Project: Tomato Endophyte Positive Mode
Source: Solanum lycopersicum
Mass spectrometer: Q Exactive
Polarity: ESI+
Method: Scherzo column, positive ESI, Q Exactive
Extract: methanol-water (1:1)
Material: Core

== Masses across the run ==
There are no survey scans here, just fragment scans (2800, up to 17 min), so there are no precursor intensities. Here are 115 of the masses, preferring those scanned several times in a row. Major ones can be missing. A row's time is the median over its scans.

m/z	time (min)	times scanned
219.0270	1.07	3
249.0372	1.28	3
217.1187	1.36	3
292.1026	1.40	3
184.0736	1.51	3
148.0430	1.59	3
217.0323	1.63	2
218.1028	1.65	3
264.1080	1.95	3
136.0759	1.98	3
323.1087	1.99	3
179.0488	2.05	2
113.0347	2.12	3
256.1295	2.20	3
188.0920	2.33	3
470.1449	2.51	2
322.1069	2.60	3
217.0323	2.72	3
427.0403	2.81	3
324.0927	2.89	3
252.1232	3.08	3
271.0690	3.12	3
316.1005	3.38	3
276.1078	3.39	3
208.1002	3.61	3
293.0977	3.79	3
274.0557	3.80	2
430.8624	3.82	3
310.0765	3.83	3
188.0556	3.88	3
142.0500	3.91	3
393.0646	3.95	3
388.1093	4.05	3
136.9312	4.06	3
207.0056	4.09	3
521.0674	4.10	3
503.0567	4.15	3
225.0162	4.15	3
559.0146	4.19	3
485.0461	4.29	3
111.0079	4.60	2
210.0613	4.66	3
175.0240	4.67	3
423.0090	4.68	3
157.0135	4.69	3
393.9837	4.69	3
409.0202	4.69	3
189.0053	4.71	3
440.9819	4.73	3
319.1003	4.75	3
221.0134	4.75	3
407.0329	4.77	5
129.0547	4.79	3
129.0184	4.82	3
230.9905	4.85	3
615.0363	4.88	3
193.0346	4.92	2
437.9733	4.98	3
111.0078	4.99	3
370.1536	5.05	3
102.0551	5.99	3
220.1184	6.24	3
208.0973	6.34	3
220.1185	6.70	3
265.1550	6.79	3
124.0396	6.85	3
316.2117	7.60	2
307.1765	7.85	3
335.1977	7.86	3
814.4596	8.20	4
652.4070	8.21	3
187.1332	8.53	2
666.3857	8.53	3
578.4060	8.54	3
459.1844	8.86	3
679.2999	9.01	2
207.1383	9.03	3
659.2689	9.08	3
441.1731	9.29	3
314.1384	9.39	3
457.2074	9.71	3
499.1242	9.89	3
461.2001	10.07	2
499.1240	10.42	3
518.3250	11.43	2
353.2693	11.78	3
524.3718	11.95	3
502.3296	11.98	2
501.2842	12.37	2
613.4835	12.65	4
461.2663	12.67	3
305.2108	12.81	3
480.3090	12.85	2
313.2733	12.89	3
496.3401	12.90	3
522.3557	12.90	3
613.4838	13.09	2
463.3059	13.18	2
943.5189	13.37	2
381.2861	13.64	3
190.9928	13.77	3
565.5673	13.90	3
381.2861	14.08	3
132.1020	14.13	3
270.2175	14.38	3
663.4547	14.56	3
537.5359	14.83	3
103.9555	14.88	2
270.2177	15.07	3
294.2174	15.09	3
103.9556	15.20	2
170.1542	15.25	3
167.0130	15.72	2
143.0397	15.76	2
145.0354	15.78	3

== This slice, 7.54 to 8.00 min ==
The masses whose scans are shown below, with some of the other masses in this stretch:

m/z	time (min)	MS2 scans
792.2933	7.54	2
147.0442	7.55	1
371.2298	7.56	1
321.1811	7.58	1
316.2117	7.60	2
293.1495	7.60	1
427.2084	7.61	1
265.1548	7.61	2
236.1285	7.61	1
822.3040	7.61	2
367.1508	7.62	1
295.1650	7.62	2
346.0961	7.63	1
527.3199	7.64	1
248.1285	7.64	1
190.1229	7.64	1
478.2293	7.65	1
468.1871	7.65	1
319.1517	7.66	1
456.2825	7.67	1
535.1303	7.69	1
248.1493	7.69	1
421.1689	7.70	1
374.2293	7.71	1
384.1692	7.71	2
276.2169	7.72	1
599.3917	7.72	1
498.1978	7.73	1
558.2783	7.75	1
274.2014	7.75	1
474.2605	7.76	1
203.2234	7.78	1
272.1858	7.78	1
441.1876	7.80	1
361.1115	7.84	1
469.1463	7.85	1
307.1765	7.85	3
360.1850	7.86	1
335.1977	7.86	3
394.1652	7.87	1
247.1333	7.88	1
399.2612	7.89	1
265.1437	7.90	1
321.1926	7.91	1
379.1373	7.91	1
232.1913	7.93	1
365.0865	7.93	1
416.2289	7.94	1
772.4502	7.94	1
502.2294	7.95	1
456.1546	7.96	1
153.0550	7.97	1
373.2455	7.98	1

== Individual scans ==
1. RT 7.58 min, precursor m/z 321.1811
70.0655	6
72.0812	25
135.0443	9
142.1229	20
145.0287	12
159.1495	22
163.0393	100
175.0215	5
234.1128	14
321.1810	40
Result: Likely formula C17H24N2O4 ([M+H]+, ion C17H25N2O4+). Confidence 0.99. Class: Cinnamic acids and derivatives.
Fragment ions: m/z 70.0655 C4H8N+; m/z 72.0812 C4H10N+; m/z 135.0443 C8H7O2+ loss of C9H18N2O2; m/z 142.1229 C8H16NO+ loss of C9H9NO3; m/z 145.0287 C9H5O2+ loss of C8H20N2O2; m/z 159.1495 C8H19N2O+ loss of C9H6O3; m/z 163.0393 C9H7O3+ loss of C8H18N2O; m/z 234.1128 C13H16NO3+ loss of C4H9NO; m/z 321.1810 precursor
Possible structures for C17H24N2O4 [M+H]+ (probability): CC(C)C(=O)NCCCCNC(=O)C=Cc1ccc(O)c(O)c1 (in silico) 0.12; CCCC(=O)NCCCCNC(=O)C=Cc1ccc(O)c(O)c1 (in silico) 0.04; O=C(C=Cc1ccc(O)c(O)c1)NCCCCN1CCOCC1 (in silico) 0.03; something else 0.81

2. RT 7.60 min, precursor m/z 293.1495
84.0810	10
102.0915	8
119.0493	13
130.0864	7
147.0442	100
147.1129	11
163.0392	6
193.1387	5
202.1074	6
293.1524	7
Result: Likely formula C15H20N2O4 ([M+H]+, ion C15H21N2O4+). Confidence 0.98. Class: Cinnamic acids and derivatives.
Fragment ions: m/z 84.0810 C5H10N+; m/z 102.0915 C5H12NO+ loss of C10H9NO3; m/z 119.0493 C8H7O+ loss of C7H14N2O3; m/z 130.0864 C6H12NO2+ loss of C9H9NO2; m/z 147.0442 C9H7O2+ loss of C6H14N2O2; m/z 147.1129 C6H15N2O2+ loss of C9H6O2; m/z 163.0392 C9H7O3+ loss of C6H14N2O; m/z 202.1074 C9H16NO4+ loss of C6H5N; m/z 293.1524 precursor
Possible structures for C15H20N2O4 [M+H]+ (probability): NC(CCCCNC(=O)C=Cc1ccc(O)cc1)C(=O)O (in silico) 0.25; something else 0.75

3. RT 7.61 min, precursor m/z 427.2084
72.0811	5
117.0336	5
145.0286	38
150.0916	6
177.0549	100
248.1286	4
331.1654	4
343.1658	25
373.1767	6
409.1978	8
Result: Likely formula C20H30N2O8 ([M+H]+, ion C20H31N2O8+). Confidence 0.96.
Fragment ions: m/z 72.0811 C4H10N+; m/z 117.0336 C8H5O+; m/z 145.0286 C9H5O2+; m/z 150.0916 C9H12NO+; m/z 177.0549 C10H9O3+; m/z 248.1286 C14H18NO3+ loss of C6H13NO5; m/z 331.1654 C18H23N2O4+; m/z 343.1658 C19H23N2O4+; m/z 373.1767 C20H25N2O5+ loss of 3 H2O; m/z 409.1978 C20H29N2O7+ loss of H2O
Possible structures for C20H30N2O8 [M+H]+ (probability): COc1cc(C=CC(=O)NCCCCNCC(=O)C(O)C(O)C(O)CO)ccc1O (in silico) 0.22; something else 0.78

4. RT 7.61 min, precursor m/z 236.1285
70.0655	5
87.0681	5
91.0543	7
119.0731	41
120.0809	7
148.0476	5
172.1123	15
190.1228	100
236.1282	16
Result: Likely formula C13H17NO3 ([M+H]+, ion C13H18NO3+). Confidence 0.99. Class: Carboxylic acids and derivatives.
Fragment ions: m/z 70.0655 C4H8N+ loss of C9H10O3; m/z 91.0543 C7H7+ loss of C6H11NO3; m/z 119.0731 C8H9N+•; m/z 120.0809 C8H10N+ loss of C5H8O3; m/z 172.1123 C12H14N+ loss of CH2O2 + H2O; m/z 190.1228 C12H16NO+ loss of CH2O2; m/z 236.1282 precursor
Possible structures for C13H17NO3 [M+H]+ (probability): CC(=O)C(C)NC(Cc1ccccc1)C(=O)O (in silico) 0.19; something else 0.81

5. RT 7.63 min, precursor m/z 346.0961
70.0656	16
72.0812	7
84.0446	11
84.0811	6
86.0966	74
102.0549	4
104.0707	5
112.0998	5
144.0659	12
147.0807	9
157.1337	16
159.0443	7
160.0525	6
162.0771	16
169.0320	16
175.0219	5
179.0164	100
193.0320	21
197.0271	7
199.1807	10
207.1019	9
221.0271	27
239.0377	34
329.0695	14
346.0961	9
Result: Losses from the precursor: NH3 to 329.0695. Ranked ion formulas (unconfirmed): C14H20NO7S+, score 0.54. If C14H20NO7S+: peaks explained: 329.0695 C14H17O7S+, 239.0377 C11H11O4S+, 221.0271 C11H9O3S+, 207.1019 C12H15O3+, 197.0271 C9H9O3S+, 193.0320 C10H9O2S+, 179.0164 C9H7O2S+, 175.0219 C10H7OS+, 169.0320 C8H9O2S+, 162.0771 C6H12NO4+, 159.0443 C10H7O2+, 147.0807 C10H11O+, 144.0659 C6H10NO3+, 104.0707 C4H10NO2+, 102.0549 C4H8NO2+, 86.0966 C5H12N+, 84.0811 C5H10N+, 84.0446 C4H6NO+, 72.0812 C4H10N+, 70.0656 C4H8N+.

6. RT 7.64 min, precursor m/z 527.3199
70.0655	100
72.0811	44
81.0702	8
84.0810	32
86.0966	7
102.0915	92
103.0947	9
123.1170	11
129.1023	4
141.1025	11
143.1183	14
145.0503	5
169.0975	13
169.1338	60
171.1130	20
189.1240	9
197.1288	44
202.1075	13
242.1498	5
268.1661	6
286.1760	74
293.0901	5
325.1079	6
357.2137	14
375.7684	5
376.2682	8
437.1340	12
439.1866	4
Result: Likely formula C24H42N6O7 ([M+H]+, ion C24H43N6O7+). Confidence 0.88. Class: Polypeptides.
Fragment ions: m/z 70.0655 C4H8N+; m/z 72.0811 C4H10N+; m/z 81.0702 C6H9+; m/z 84.0810 C5H10N+; m/z 86.0966 C5H12N+; m/z 102.0915 C5H12NO+; m/z 123.1170 C9H15+; m/z 129.1023 C6H13N2O+; m/z 141.1025 C7H13N2O+; m/z 143.1183 C7H15N2O+; m/z 169.0975 C8H13N2O2+; m/z 169.1338 C9H17N2O+; m/z 171.1130 C8H15N2O2+; m/z 189.1240 C8H17N2O3+; m/z 197.1288 C10H17N2O2+; m/z 202.1075 C9H16NO4+; m/z 242.1498 C11H20N3O3+; m/z 268.1661 C13H22N3O3+; m/z 286.1760 C13H24N3O4+; m/z 357.2137 C16H29N4O5+ loss of C8H14N2O2

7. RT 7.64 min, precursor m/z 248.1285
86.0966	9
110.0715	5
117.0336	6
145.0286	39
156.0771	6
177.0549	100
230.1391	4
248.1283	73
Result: The ion is C14H18NO3+. Confidence 0.99. Class: Cinnamic acids and derivatives.
Fragment ions: m/z 86.0966 C5H12N+ loss of C9H6O3; m/z 117.0336 C8H5O+ loss of C6H13NO2; m/z 145.0286 C9H5O2+ loss of C5H13NO; m/z 177.0549 C10H9O3+ loss of C4H9N; m/z 248.1283 precursor

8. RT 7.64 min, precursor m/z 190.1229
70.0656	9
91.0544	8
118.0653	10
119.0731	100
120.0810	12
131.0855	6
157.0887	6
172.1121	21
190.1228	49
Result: The ion is C12H16NO+. Possibly formed in the source. Confidence 0.99.
Fragment ions: m/z 70.0656 C4H8N+ loss of C8H8O; m/z 91.0544 C7H7+ loss of C5H9NO; m/z 118.0653 C8H8N+ loss of C4H8O; m/z 119.0731 C8H9N+•; m/z 120.0810 C8H10N+ loss of C4H6O; m/z 131.0855 C10H11+ loss of C2H5NO; m/z 172.1121 C12H14N+ loss of H2O; m/z 190.1228 precursor

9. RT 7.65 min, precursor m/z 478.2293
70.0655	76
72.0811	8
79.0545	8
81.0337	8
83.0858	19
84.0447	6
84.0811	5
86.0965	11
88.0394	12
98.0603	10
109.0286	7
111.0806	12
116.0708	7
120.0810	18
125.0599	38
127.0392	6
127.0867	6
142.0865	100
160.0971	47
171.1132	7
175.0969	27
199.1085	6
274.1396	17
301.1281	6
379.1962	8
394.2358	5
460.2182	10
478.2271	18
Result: Level 4: C21H36NO11+.
Fragment ions: m/z 70.0655 C4H8N+; m/z 72.0811 C4H10N+; m/z 79.0545 C6H7+; m/z 81.0337 C5H5O+; m/z 83.0858 C6H11+; m/z 84.0447 C4H6NO+; m/z 84.0811 C5H10N+; m/z 86.0965 C5H12N+; m/z 88.0394 C3H6NO2+; m/z 98.0603 C5H8NO+; m/z 109.0286 C6H5O2+; m/z 111.0806 C7H11O+; m/z 116.0708 C5H10NO2+; m/z 120.0810 C8H10N+; m/z 125.0599 C7H9O2+; m/z 127.0392 C6H7O3+; m/z 142.0865 C7H12NO2+; m/z 160.0971 C7H14NO3+; m/z 175.0969 C8H15O4+; m/z 301.1281 C14H21O7+ loss of C7H15NO4; m/z 379.1962 C17H31O9+ loss of C4H5NO2; m/z 460.2182 C21H34NO10+ loss of H2O; m/z 478.2271 precursor

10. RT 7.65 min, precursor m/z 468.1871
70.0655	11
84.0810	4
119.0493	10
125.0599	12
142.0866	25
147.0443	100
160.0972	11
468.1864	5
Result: The ion is C22H30NO10+. Confidence 0.99. Class: Cinnamic acids and derivatives.
Fragment ions: m/z 70.0655 C4H8N+; m/z 84.0810 C5H10N+; m/z 119.0493 C8H7O+; m/z 125.0599 C7H9O2+; m/z 142.0866 C7H12NO2+; m/z 147.0443 C9H7O2+; m/z 160.0972 C7H14NO3+; m/z 468.1864 precursor

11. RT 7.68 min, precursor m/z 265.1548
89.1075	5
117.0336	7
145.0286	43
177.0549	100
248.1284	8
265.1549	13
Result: C14H20N2O3, seen as [M+H]+. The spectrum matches Feruloylputrescine, COc1cc(C=CC(=O)NCCCCN)ccc1O (MSI level 2). Class: Phenylpropanoids and polyketides > Cinnamic acids and derivatives.
Fragment ions: m/z 89.1075 C4H13N2+ from *NCCCCN; m/z 117.0336 C8H5O+ loss of C6H16N2O2; m/z 145.0286 C9H5O2+; m/z 177.0549 C10H9O3+ feruloyl acylium; m/z 248.1284 C14H18NO3+ loss of NH3; m/z 265.1549 precursor

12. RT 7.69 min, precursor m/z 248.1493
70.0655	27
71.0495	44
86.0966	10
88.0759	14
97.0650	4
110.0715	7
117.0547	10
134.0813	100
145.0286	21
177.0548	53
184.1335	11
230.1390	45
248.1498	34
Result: Likely formula C11H21NO5 ([M+H]+, ion C11H22NO5+). Confidence 0.99.
Fragment ions: m/z 70.0655 C4H8N+ loss of C7H14O5; m/z 71.0495 C4H7O+ loss of C7H15NO4; m/z 86.0966 C5H12N+ loss of C6H10O5; m/z 88.0759 C4H10NO+ loss of C7H12O4; m/z 97.0650 C6H9O+ loss of C5H13NO4; m/z 117.0547 C5H9O3+ loss of C6H13NO2; m/z 134.0813 C5H12NO3+ loss of C6H10O2; m/z 184.1335 C10H18NO2+ loss of CH2O2 + H2O; m/z 230.1390 C11H20NO4+ loss of H2O; m/z 248.1498 precursor

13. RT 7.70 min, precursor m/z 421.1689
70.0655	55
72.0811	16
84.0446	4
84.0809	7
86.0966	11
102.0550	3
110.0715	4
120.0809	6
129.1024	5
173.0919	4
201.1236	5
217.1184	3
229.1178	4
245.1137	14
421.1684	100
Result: Low-mass fragments fit 173.0919 C7H13N2O3+, 129.1024 C6H13N2O+, 120.0809 C8H10N+, 110.0715 C5H8N3+, 102.0550 C4H8NO2+, 86.0966 C5H12N+, 84.0809 C5H10N+, 84.0446 C4H6NO+, 72.0811 C4H10N+, 70.0655 C4H8N+. Ranked ion formulas (unconfirmed): C14H25N6O9+, score 0.20.

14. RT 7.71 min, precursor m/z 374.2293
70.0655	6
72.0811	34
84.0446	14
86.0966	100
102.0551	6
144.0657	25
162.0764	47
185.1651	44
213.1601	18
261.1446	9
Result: Likely formula C17H31N3O6 ([M+H]+, ion C17H32N3O6+). Confidence 0.99.
Fragment ions: m/z 70.0655 C4H8N+; m/z 72.0811 C4H10N+; m/z 84.0446 C4H6NO+; m/z 86.0966 C5H12N+; m/z 102.0551 C4H8NO2+; m/z 144.0657 C6H10NO3+; m/z 162.0764 C6H12NO4+; m/z 185.1651 C10H21N2O+ loss of C7H11NO5; m/z 213.1601 C11H21N2O2+ loss of C6H11NO4; m/z 261.1446 C11H21N2O5+ loss of C6H11NO

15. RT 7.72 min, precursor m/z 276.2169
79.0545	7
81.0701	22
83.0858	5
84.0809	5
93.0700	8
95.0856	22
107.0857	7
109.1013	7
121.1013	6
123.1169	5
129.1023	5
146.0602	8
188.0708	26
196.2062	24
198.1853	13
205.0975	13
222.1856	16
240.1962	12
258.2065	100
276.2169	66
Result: Likely formula C14H29NO4 ([M+H]+, ion C14H30NO4+). Confidence 0.98.
Fragment ions: m/z 79.0545 C6H7+; m/z 81.0701 C6H9+; m/z 83.0858 C6H11+ loss of C8H19NO4; m/z 84.0809 C5H10N+ loss of C9H20O4; m/z 93.0700 C7H9+; m/z 95.0856 C7H11+; m/z 107.0857 C8H11+; m/z 109.1013 C8H13+; m/z 121.1013 C9H13+; m/z 123.1169 C9H15+; m/z 196.2062 C13H26N+ loss of CH4O4; m/z 198.1853 C12H24NO+ loss of C2H6O3; m/z 222.1856 C14H24NO+ loss of 3 H2O; m/z 240.1962 C14H26NO2+ loss of 2 H2O; m/z 258.2065 C14H28NO3+ loss of H2O; m/z 276.2169 precursor

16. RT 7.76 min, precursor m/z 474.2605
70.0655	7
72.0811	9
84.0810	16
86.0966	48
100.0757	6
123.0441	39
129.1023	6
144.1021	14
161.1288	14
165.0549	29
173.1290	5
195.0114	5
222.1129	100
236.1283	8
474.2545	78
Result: Ranked ion formulas (unconfirmed): C25H36N3O6+, score 0.76. Top candidate: [M+H]+ of C25H35N3O6. If C25H36N3O6+: fragment formulas: 236.1283 C13H18NO3+, 222.1129 C12H16NO3+, 173.1290 C8H17N2O2+, 165.0549 C9H9O3+, 161.1288 C7H17N2O2+, 144.1021 C7H14NO2+, 129.1023 C6H13N2O+, 123.0441 C7H7O2+, 100.0757 C5H10NO+, 86.0966 C5H12N+, 84.0810 C5H10N+, 72.0811 C4H10N+, 70.0655 C4H8N+.

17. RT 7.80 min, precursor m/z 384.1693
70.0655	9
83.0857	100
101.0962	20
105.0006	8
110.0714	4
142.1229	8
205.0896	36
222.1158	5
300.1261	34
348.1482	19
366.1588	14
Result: Likely formula C15H29NO8S ([M+H]+, ion C15H30NO8S+). This scan alone may not settle the call. Confidence 0.82.
Fragment ions: m/z 70.0655 C4H8N+; m/z 83.0857 C6H11+; m/z 101.0962 C6H13O+; m/z 105.0006 C3H5O2S+; m/z 142.1229 C8H16NO+; m/z 205.0896 C9H17O3S+ loss of C6H13NO5; m/z 222.1158 C9H20NO3S+ loss of C6H10O5; m/z 300.1261 C14H22NO4S+; m/z 348.1482 C15H26NO6S+ loss of 2 H2O; m/z 366.1588 C15H28NO7S+ loss of H2O
Possible structures for C15H29NO8S [M+H]+ (probability): NC(CSCCCCCCOC1OC(CO)C(O)C(O)C1O)C(=O)O (in silico) 0.14; something else 0.86

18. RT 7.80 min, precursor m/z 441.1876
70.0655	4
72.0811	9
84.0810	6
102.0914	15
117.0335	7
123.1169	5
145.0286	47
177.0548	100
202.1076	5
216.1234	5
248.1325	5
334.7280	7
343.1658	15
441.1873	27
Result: Ranked ion formulas (unconfirmed): C20H29N2O9+, score 0.85. Top candidate: [M+H]+ of C20H28N2O9. If C20H29N2O9+: assigned ions: 343.1658 C19H23N2O4+, 216.1234 C10H18NO4+, 202.1076 C9H16NO4+, 177.0548 C10H9O3+, 145.0286 C9H5O2+, 123.1169 C9H15+, 117.0335 C8H5O+, 102.0914 C5H12NO+, 84.0810 C5H10N+, 72.0811 C4H10N+, 70.0655 C4H8N+.

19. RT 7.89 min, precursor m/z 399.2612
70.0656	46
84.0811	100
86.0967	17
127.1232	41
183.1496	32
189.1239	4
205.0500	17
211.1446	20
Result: Likely formula C19H34N4O5 ([M+H]+, ion C19H35N4O5+). This scan alone may not settle the call. Confidence 0.87.
Fragment ions: m/z 70.0656 C4H8N+; m/z 84.0811 C5H10N+; m/z 86.0967 C5H12N+; m/z 127.1232 C7H15N2+; m/z 183.1496 C10H19N2O+; m/z 189.1239 C8H17N2O3+; m/z 205.0500 C11H9O4+; m/z 211.1446 C11H19N2O2+ loss of C8H16N2O3
Possible structures for C19H34N4O5 [M+H]+ (probability): CCC(C)C(NC(=O)C1CCCN1C(=O)C(NC(=O)C(C)N)C(C)C)C(=O)O 0.14; CC(C)CC(NC(=O)C1CCCN1C(=O)C(NC(=O)C(C)N)C(C)C)C(=O)O (in silico) 0.03; something else 0.83

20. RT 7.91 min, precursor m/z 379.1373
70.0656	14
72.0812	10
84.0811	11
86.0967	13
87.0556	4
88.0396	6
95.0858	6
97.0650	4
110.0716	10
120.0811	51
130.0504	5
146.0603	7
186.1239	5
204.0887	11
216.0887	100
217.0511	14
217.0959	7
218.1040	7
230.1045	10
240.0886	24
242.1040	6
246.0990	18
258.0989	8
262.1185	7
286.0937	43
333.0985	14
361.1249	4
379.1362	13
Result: Likely formula C15H18N6O6 ([M+H]+, ion C15H19N6O6+). Confidence 0.86.
Fragment ions: m/z 70.0656 C4H8N+; m/z 72.0812 C4H10N+; m/z 84.0811 C5H10N+; m/z 86.0967 C5H12N+; m/z 87.0556 C3H7N2O+; m/z 88.0396 C3H6NO2+; m/z 95.0858 C7H11+; m/z 97.0650 C6H9O+; m/z 110.0716 C5H8N3+; m/z 120.0811 C8H10N+; m/z 130.0504 C5H8NO3+; m/z 146.0603 C9H8NO+; m/z 204.0887 C9H10N5O+ loss of C6H9NO5; m/z 216.0887 C10H10N5O+ loss of C5H9NO5; m/z 218.1040 C10H12N5O+ loss of C5H7NO5; m/z 230.1045 C11H12N5O+ loss of C4H7NO5; m/z 240.0886 C12H10N5O+ loss of C3H9NO5; m/z 242.1040 C12H12N5O+ loss of C3H7NO5; m/z 246.0990 C11H12N5O2+ loss of C4H7NO4; m/z 262.1185 C13H16N3O3+ loss of C2H3N3O3; m/z 286.0937 C13H12N5O3+ loss of C2H7NO3; m/z 361.1249 C15H17N6O5+ loss of H2O; m/z 379.1362 precursor
Possible structures for C15H18N6O6 [M+H]+ (probability): COC(=O)NC(C(=O)O)C(O)Cc1c(C)nc2n(C)c3nc[nH]c3c(=O)n12 (in silico) 0.22; something else 0.78

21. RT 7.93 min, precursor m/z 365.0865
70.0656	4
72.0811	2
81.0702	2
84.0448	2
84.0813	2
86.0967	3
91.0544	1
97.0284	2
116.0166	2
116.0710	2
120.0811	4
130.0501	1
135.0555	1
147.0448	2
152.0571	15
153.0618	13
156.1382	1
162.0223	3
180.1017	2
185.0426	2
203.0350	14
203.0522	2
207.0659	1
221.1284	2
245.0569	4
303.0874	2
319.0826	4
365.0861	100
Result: Low-mass fragments fit 130.0501 C5H8NO3+, 120.0811 C8H10N+, 116.0710 C5H10NO2+, 97.0284 C5H5O2+, 91.0544 C7H7+, 86.0967 C5H12N+, 84.0813 C5H10N+, 84.0448 C4H6NO+, 81.0702 C6H9+, 72.0811 C4H10N+, 70.0656 C4H8N+.

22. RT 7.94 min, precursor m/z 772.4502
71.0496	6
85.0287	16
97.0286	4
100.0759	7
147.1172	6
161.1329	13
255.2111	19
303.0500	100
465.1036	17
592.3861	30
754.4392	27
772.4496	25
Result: Ion formula probably C39H66NO14+. This scan alone may not settle the call. Confidence 0.72.
Fragment ions: m/z 71.0496 C4H7O+; m/z 85.0287 C4H5O2+; m/z 97.0286 C5H5O2+; m/z 100.0759 C5H10NO+; m/z 147.1172 C11H15+; m/z 161.1329 C12H17+; m/z 255.2111 C19H27+; m/z 303.0500 C15H11O7+; m/z 592.3861 C33H54NO8+ loss of C6H12O6; m/z 754.4392 C39H64NO13+ loss of H2O; m/z 772.4496 precursor

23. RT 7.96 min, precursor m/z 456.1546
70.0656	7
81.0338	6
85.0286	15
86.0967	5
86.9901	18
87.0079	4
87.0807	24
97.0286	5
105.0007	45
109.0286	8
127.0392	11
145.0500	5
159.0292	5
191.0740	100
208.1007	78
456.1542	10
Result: Low-mass fragments fit 159.0292 C6H7O5+, 127.0392 C6H7O3+, 109.0286 C6H5O2+, 87.0807 C5H11O+, 85.0286 C4H5O2+, 81.0338 C5H5O+, 70.0656 C4H8N+. Ranked ion formulas (unconfirmed): C17H30NO11S+, score 0.32.

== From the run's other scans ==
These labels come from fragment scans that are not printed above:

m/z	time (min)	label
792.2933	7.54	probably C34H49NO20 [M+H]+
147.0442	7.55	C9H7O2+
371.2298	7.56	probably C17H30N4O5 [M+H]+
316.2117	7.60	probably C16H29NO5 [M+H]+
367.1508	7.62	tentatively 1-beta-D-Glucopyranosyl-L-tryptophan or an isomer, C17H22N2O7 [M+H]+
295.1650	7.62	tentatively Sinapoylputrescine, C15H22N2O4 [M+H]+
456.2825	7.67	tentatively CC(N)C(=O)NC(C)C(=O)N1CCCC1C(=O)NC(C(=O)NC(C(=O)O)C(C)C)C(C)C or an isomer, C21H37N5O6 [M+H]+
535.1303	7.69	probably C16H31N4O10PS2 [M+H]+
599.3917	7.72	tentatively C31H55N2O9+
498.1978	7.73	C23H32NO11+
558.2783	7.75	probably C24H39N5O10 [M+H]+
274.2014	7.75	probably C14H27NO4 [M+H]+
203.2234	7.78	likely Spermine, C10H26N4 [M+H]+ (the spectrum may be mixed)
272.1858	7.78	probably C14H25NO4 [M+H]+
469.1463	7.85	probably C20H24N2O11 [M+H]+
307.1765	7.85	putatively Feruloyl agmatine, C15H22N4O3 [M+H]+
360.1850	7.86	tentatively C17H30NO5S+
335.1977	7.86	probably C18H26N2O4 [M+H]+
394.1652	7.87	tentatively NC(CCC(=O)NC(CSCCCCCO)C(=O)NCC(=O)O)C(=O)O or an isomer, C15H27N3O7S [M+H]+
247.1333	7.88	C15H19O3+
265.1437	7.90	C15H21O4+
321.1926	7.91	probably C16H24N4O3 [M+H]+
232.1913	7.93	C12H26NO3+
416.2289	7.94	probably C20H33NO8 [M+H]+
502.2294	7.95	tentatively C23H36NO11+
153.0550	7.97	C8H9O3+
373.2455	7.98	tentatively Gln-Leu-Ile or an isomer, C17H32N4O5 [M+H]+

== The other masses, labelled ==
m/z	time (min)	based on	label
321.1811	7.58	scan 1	probably C17H24N2O4 [M+H]+
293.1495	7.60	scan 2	probably C15H20N2O4 [M+H]+
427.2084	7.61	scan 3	probably C20H30N2O8 [M+H]+
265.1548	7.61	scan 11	putatively Feruloylputrescine, C14H20N2O3 [M+H]+
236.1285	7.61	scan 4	probably C13H17NO3 [M+H]+
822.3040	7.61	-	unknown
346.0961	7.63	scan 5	unknown
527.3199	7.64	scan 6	probably C24H42N6O7 [M+H]+
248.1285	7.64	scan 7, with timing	probably [M+H-NH3]+ of the molecule that gives 265.1548 (putatively Feruloylputrescine)
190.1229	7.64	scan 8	C12H16NO+
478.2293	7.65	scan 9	C21H36NO11+
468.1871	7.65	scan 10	C22H30NO10+
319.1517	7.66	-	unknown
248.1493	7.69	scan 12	probably C11H21NO5 [M+H]+
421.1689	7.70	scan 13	unknown
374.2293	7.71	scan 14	probably C17H31N3O6 [M+H]+
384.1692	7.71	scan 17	probably C15H29NO8S [M+H]+
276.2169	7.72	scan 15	probably C14H29NO4 [M+H]+
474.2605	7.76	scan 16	unknown
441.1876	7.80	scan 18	unknown
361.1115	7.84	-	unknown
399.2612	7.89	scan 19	probably C19H34N4O5 [M+H]+
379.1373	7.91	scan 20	probably C15H18N6O6 [M+H]+
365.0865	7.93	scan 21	unknown
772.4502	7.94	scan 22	tentatively C39H66NO14+
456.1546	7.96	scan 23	unknown

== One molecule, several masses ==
- At 7.61 min, 2 masses probably come from one molecule, putatively Feruloylputrescine (C14H20N2O3): 265.1548 [M+H]+ and 248.1285 [M+H-NH3]+.